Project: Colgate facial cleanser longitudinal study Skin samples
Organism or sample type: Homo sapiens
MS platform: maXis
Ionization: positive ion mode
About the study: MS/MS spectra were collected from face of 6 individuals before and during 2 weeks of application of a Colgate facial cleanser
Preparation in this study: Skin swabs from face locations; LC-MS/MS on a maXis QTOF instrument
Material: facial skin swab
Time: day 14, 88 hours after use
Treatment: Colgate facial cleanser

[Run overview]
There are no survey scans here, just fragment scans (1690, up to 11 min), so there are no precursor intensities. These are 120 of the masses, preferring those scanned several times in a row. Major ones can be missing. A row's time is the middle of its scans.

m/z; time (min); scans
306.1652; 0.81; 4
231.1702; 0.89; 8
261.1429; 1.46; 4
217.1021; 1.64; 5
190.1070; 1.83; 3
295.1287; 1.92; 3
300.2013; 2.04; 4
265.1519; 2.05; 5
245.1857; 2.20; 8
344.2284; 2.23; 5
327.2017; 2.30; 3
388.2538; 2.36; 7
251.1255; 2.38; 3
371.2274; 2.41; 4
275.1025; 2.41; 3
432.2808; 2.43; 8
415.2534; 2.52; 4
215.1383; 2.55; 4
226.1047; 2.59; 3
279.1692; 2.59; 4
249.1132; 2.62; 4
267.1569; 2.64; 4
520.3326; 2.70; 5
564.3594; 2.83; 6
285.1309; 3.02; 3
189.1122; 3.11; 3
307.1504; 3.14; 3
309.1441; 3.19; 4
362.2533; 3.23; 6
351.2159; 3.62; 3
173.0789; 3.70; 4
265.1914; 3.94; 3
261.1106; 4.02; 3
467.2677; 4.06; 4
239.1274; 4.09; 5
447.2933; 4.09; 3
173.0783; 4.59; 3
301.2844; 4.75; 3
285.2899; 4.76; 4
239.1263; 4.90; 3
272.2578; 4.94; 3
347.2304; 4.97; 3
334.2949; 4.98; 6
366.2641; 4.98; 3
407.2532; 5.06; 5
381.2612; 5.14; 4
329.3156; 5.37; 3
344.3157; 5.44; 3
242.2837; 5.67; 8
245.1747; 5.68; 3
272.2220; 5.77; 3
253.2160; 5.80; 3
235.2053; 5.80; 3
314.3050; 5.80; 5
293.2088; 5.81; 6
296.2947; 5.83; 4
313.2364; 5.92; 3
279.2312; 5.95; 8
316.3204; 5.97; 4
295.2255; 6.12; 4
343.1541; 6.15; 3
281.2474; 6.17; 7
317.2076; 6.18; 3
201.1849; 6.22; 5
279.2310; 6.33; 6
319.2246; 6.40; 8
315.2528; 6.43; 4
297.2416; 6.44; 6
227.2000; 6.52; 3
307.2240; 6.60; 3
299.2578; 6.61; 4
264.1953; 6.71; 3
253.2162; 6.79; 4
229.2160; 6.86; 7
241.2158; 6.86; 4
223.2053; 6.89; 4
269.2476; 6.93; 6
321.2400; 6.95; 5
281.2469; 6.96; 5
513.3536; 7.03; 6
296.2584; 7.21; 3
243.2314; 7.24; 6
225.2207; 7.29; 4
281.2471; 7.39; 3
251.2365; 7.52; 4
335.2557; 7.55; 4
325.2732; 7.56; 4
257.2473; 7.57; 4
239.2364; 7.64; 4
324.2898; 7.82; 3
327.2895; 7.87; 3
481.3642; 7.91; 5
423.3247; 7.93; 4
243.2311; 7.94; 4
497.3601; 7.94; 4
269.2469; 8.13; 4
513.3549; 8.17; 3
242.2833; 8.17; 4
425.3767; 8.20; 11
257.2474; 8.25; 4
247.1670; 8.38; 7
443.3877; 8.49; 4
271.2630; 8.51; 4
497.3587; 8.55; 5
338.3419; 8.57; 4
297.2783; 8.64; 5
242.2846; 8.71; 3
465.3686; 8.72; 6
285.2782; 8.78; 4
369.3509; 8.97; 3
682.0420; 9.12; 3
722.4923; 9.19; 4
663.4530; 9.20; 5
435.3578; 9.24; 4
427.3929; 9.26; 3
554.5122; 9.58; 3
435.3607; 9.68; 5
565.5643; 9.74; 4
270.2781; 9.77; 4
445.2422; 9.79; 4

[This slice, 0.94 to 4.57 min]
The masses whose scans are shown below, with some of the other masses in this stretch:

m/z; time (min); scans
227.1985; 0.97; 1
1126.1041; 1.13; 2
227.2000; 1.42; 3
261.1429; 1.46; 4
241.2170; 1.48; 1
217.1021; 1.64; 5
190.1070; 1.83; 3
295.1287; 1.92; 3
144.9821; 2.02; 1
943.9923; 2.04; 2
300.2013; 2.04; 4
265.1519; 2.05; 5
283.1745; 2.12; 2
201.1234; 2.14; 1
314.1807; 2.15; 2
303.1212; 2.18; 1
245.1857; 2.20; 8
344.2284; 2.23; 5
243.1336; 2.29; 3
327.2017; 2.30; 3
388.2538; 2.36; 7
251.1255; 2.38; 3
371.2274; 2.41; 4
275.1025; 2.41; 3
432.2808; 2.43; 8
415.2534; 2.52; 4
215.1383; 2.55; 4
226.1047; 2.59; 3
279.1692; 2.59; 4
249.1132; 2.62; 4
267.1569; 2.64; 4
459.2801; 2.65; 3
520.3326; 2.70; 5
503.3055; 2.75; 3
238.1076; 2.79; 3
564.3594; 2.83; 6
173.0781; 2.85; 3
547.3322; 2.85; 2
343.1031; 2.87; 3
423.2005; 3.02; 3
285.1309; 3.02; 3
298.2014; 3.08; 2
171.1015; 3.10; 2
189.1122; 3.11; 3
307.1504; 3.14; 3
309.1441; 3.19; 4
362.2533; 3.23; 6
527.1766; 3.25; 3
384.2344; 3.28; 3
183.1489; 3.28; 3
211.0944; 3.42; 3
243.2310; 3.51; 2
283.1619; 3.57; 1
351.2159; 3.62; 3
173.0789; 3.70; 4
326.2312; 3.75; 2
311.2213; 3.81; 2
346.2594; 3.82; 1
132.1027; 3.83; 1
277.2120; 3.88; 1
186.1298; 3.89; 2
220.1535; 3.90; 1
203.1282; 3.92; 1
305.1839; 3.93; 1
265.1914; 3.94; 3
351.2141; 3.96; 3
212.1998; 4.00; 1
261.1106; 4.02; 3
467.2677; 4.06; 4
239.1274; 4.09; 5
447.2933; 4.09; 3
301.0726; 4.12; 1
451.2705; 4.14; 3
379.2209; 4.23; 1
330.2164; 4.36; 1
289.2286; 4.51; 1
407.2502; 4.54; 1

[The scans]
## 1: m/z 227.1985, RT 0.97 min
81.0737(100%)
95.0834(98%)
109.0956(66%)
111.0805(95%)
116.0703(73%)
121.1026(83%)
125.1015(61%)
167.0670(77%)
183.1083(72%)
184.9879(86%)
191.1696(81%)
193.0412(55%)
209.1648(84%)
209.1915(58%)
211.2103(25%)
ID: The ion is C14H27O2+. This scan alone may not settle the call.

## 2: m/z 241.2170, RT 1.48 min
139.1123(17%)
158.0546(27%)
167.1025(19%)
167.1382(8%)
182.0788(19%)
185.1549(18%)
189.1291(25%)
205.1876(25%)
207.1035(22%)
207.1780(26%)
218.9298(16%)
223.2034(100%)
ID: Mass differences fit C4H8 to 185.1549. Low-mass fragments fit 139.1123 C9H15O+. No confident formula. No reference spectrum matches.

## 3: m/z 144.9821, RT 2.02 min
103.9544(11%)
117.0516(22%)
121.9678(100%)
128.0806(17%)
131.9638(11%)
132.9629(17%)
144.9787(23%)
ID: Ion formula probably C5H2N2NaS+. This scan alone may not settle the call. Much of the strong signal is not assigned to this ion.

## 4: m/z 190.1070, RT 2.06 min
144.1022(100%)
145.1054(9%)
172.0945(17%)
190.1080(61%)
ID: The ion is C8H16NO4+. Estimated probability 0.98. Likely class: Carboxylic acids and derivatives. This scan alone may not settle the call.
Assigned peaks:
144.1022 C7H14NO2+ (loss of CH2O2)
190.1080 C8H16NO4+ (precursor)

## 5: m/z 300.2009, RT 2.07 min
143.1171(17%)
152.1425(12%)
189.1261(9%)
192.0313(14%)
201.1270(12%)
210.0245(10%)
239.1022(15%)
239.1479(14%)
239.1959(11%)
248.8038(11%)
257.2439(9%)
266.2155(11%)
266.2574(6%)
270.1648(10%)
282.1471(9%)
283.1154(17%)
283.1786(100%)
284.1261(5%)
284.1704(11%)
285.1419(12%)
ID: The ion is C12H30NO7+. This scan alone may not settle the call.

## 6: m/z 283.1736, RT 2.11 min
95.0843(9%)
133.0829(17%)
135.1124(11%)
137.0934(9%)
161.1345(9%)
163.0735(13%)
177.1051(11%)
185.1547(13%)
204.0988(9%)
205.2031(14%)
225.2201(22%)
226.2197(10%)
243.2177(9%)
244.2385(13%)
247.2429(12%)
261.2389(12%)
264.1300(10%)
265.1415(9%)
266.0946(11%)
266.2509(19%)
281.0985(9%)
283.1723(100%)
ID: Ion formula probably C12H27O7+. This scan alone may not settle the call.

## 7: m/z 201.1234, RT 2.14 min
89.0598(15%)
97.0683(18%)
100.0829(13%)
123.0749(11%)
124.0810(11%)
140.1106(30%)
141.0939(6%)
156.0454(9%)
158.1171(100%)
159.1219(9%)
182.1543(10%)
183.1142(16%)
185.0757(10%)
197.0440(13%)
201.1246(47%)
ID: The ion is C9H17N2O3+. This scan alone may not settle the call. Estimated probability 0.98.
Assigned peaks:
89.0598 C4H9O2+
123.0749 C3H11N2O3+ (loss of C6H6)
158.1171 C8H16NO2+ (loss of HNCO)
201.1246 C9H17N2O3+ (precursor)

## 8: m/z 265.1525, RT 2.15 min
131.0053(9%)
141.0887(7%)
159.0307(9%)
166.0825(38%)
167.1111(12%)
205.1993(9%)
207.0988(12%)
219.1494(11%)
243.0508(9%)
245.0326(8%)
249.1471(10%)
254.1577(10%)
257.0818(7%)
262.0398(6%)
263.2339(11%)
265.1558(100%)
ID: Ion formula probably C14H21N2O3+. This scan alone may not settle the call.

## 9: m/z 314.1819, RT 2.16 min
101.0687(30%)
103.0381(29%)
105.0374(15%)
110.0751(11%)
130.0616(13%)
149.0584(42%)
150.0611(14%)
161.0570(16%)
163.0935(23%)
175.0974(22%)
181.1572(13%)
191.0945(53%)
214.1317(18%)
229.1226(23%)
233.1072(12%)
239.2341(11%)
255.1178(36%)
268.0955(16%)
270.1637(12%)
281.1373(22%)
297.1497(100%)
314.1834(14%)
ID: The ion is C12H28NO8+. This scan alone may not settle the call. Much of the strong signal is not assigned to this ion.

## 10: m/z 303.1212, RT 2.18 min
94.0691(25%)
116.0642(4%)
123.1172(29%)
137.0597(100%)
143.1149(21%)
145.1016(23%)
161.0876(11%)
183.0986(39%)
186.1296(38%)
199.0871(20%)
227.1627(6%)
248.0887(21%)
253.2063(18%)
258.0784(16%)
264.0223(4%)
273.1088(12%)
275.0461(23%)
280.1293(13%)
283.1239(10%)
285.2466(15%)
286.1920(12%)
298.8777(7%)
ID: The ion is C17H19O5+. This scan alone may not settle the call.

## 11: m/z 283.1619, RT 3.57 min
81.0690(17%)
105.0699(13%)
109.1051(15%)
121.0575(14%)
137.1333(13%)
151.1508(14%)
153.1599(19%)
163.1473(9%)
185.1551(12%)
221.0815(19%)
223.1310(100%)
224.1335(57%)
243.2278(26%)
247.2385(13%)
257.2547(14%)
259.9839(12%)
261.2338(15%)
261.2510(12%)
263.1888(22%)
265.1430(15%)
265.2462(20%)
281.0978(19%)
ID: No confident formula. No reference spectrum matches.

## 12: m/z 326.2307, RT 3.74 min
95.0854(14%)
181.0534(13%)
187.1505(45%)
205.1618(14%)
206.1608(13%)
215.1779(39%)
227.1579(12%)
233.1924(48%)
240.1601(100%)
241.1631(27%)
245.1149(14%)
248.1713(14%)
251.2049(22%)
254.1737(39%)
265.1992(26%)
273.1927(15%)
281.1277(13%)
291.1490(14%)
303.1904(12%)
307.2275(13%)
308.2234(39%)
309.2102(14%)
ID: Ion formula probably C18H32NO4+. Much of the strong signal is not assigned to this ion.

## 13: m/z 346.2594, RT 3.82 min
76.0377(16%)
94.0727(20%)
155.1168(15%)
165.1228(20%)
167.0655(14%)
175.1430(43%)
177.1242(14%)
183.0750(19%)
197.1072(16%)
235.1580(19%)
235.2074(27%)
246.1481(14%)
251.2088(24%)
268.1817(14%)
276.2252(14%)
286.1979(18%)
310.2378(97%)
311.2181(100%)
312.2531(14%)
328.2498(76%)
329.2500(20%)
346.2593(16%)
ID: Ion formula probably C18H36NO5+. This scan alone may not settle the call.

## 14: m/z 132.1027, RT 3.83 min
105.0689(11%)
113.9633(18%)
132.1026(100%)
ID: Ion formula probably C6H14NO2+. This scan alone may not settle the call.

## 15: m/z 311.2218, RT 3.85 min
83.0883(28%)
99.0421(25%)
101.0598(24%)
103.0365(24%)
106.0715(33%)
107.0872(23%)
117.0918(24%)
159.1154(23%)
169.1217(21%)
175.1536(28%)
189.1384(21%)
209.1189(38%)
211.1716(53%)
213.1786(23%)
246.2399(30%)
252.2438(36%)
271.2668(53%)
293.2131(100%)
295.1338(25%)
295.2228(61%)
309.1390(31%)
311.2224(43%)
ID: Ion formula probably C18H31O4+. Much of the strong signal is not assigned to this ion.

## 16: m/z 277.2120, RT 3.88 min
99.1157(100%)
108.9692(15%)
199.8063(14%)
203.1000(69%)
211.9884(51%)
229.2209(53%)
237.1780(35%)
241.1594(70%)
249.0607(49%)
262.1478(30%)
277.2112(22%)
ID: The ion is C16H30NaO2+. Another ion of the same compound would help confirm this. Much of the strong signal is not assigned to this ion.

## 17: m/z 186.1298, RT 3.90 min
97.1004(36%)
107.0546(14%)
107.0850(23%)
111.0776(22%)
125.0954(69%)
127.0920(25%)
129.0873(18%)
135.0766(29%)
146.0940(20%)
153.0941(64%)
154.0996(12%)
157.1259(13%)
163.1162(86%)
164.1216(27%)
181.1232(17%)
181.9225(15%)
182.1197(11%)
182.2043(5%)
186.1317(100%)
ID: Low-mass fragments fit 97.1004 C7H13+. No confident formula. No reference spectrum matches.

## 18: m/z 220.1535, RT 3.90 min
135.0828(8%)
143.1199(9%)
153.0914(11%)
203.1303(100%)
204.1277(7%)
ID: Ion formula probably C10H22NO4+.

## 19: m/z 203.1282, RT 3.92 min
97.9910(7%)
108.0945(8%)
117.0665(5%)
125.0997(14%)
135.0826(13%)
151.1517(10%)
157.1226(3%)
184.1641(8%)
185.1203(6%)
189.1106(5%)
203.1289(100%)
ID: The ion is C10H19O4+. This scan alone may not settle the call.

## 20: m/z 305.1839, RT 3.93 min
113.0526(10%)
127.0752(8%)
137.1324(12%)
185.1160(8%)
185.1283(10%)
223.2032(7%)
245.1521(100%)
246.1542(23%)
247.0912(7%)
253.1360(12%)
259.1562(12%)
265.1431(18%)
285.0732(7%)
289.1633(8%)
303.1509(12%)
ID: Low-mass fragments fit 137.1324 C10H17+. Candidate ion formulas, none certain: C17H25N2O3+ 0.10. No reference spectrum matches.

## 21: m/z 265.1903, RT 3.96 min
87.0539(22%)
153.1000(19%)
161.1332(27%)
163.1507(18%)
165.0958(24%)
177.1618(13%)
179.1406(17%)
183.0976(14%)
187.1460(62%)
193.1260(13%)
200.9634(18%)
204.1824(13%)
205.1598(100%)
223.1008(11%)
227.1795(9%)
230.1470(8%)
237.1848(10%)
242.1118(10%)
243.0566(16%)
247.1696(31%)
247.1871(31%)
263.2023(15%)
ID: Low-mass fragments fit 161.1332 C12H17+, 87.0539 C3H7N2O+. No confident formula. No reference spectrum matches.

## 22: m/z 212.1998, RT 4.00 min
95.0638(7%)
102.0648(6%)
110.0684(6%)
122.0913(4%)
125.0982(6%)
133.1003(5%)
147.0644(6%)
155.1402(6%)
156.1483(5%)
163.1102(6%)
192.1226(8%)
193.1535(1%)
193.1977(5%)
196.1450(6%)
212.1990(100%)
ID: Ion formula probably C13H26NO+. This scan alone may not settle the call.

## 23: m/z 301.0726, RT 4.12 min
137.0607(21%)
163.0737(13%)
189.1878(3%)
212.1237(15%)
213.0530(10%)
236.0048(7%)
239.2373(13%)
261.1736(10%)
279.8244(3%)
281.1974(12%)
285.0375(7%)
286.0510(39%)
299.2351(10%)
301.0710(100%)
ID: Ion formula probably C16H13O6+. This scan alone may not settle the call.

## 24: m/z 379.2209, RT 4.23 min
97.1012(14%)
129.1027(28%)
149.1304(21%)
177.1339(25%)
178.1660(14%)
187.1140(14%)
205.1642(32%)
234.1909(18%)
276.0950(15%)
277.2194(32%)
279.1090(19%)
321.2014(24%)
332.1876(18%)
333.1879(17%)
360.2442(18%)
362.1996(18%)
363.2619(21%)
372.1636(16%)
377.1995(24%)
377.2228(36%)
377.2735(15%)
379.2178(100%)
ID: Low-mass fragments fit 129.1027 C6H13N2O+, 97.1012 C7H13+. No confident formula. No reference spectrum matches.

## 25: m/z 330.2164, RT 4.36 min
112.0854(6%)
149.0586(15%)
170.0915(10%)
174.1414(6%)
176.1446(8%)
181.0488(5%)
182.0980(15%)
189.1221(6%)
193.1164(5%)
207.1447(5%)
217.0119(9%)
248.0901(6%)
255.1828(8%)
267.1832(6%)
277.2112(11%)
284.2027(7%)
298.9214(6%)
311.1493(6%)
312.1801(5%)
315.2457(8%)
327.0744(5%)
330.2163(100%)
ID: Mass differences fit C2H5NO2 to 255.1828. No confident formula. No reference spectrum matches.

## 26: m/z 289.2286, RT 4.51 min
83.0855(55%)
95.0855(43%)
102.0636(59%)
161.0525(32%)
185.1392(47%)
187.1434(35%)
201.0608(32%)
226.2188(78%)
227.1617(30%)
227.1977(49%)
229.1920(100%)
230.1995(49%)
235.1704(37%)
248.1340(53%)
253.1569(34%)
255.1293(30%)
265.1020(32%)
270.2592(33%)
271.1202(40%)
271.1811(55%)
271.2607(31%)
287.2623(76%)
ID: Ion formula probably C18H29N2O+. This scan alone may not settle the call. Much of the strong signal is not assigned to this ion.

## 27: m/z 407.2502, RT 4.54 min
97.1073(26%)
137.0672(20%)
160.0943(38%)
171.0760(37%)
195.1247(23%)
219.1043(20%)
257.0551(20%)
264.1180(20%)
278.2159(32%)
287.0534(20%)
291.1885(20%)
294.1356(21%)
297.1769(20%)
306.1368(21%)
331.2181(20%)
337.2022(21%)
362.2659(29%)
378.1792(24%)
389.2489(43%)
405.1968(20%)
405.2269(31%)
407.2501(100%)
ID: No confident formula. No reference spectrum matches.

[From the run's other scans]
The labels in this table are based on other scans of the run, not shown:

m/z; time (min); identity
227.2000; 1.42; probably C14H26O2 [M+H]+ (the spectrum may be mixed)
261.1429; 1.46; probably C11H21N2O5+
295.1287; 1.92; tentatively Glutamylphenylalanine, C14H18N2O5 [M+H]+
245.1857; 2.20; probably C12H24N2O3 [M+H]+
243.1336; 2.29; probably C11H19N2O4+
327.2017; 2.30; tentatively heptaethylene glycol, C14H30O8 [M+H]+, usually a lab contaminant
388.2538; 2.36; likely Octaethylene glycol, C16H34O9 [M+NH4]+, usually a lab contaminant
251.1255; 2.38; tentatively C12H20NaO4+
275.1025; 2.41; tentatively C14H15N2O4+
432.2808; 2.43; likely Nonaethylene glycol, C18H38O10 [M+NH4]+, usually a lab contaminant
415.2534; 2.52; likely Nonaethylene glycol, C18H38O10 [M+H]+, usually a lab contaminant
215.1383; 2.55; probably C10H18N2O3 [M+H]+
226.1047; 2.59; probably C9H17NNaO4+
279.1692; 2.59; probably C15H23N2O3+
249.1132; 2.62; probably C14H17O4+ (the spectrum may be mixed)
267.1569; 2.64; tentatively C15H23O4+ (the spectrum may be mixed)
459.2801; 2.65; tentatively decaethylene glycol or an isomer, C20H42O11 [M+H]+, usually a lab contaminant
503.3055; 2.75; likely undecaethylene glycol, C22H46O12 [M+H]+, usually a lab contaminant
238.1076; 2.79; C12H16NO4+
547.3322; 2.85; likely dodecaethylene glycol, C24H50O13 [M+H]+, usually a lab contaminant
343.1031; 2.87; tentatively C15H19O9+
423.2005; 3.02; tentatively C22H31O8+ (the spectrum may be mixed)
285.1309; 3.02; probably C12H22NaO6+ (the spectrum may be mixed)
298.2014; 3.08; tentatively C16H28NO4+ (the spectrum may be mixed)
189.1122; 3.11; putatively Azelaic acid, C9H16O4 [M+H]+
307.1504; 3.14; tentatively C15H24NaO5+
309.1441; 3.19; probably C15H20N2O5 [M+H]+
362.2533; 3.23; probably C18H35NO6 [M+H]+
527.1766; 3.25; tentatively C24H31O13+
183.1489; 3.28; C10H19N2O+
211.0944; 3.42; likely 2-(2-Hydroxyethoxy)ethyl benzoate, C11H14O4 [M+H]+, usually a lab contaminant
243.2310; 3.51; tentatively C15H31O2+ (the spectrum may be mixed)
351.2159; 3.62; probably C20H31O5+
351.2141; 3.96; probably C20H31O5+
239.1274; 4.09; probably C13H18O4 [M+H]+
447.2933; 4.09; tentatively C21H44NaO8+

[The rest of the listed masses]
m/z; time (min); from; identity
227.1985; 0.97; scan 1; probably C14H27O2+
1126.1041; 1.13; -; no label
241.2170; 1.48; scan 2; no label
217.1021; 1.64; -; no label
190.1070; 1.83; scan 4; probably C8H16NO4+
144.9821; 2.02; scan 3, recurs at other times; tentatively C5H2N2NaS+ (the spectrum may be mixed) (perhaps background, or a peak's tail)
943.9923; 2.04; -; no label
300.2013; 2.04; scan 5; probably C12H30NO7+
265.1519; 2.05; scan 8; tentatively C14H21N2O3+
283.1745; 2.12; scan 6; tentatively C12H27O7+, in a PEG-type series, so probably a contaminant
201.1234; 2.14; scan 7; probably C9H17N2O3+
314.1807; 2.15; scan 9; probably C12H28NO8+ (the spectrum may be mixed)
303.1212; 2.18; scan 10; probably C17H19O5+
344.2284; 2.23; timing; probably [M+NH4]+ of the molecule that gives 327.2017 (tentatively heptaethylene glycol), usually a lab contaminant
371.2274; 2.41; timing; probably [M+H]+ of the molecule that gives 388.2538 (likely Octaethylene glycol), usually a lab contaminant
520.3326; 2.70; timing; probably [M+NH4]+ of the molecule that gives 503.3055 (likely undecaethylene glycol), usually a lab contaminant
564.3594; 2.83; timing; probably [M+NH4]+ of the molecule that gives 547.3322 (likely dodecaethylene glycol), usually a lab contaminant
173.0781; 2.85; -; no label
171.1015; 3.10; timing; probably [M+H-H2O]+ of the molecule that gives 189.1122 (putatively Azelaic acid)
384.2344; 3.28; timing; probably [M+Na]+ of the molecule that gives 362.2533 (C18H35NO6)
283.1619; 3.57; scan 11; no label
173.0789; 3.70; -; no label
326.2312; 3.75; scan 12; tentatively C18H32NO4+ (the spectrum may be mixed)
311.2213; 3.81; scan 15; tentatively C18H31O4+ (the spectrum may be mixed)
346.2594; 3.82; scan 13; tentatively C18H36NO5+
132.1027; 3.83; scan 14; tentatively C6H14NO2+
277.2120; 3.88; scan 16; probably C16H30NaO2+ (the spectrum may be mixed)
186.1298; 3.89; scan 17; no label
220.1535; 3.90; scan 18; tentatively C10H22NO4+
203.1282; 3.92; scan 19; probably C10H19O4+
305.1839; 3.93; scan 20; no label
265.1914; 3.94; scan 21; no label
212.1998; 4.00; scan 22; tentatively C13H26NO+
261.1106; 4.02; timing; probably [M+Na]+ of the molecule that gives 239.1274 (C13H18O4)
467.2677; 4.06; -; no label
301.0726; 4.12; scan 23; tentatively C16H13O6+
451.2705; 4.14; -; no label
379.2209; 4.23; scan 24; no label
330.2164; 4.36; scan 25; no label
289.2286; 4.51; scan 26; tentatively C18H29N2O+ (the spectrum may be mixed)
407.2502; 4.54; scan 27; no label

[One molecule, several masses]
- At 2.30 min, 2 masses probably come from one molecule, tentatively heptaethylene glycol (C14H30O8), usually a lab contaminant: 327.2017 [M+H]+ and 344.2284 [M+NH4]+.
- At 2.36 min, 2 masses probably come from one molecule, likely Octaethylene glycol (C16H34O9), usually a lab contaminant: 388.2538 [M+NH4]+ and 371.2274 [M+H]+.
- At 2.75 min, 2 masses probably come from one molecule, likely undecaethylene glycol (C22H46O12), usually a lab contaminant: 503.3055 [M+H]+ and 520.3326 [M+NH4]+.
- At 2.85 min, 2 masses probably come from one molecule, likely dodecaethylene glycol (C24H50O13), usually a lab contaminant: 547.3322 [M+H]+ and 564.3594 [M+NH4]+.
- At 3.11 min, 2 masses probably come from one molecule, putatively Azelaic acid (C9H16O4): 189.1122 [M+H]+ and 171.1015 [M+H-H2O]+.
- At 3.23 min, 2 masses probably come from one molecule, C18H35NO6: 362.2533 [M+H]+ and 384.2344 [M+Na]+.
- At 4.09 min, 2 masses probably come from one molecule, C13H18O4: 239.1274 [M+H]+ and 261.1106 [M+Na]+.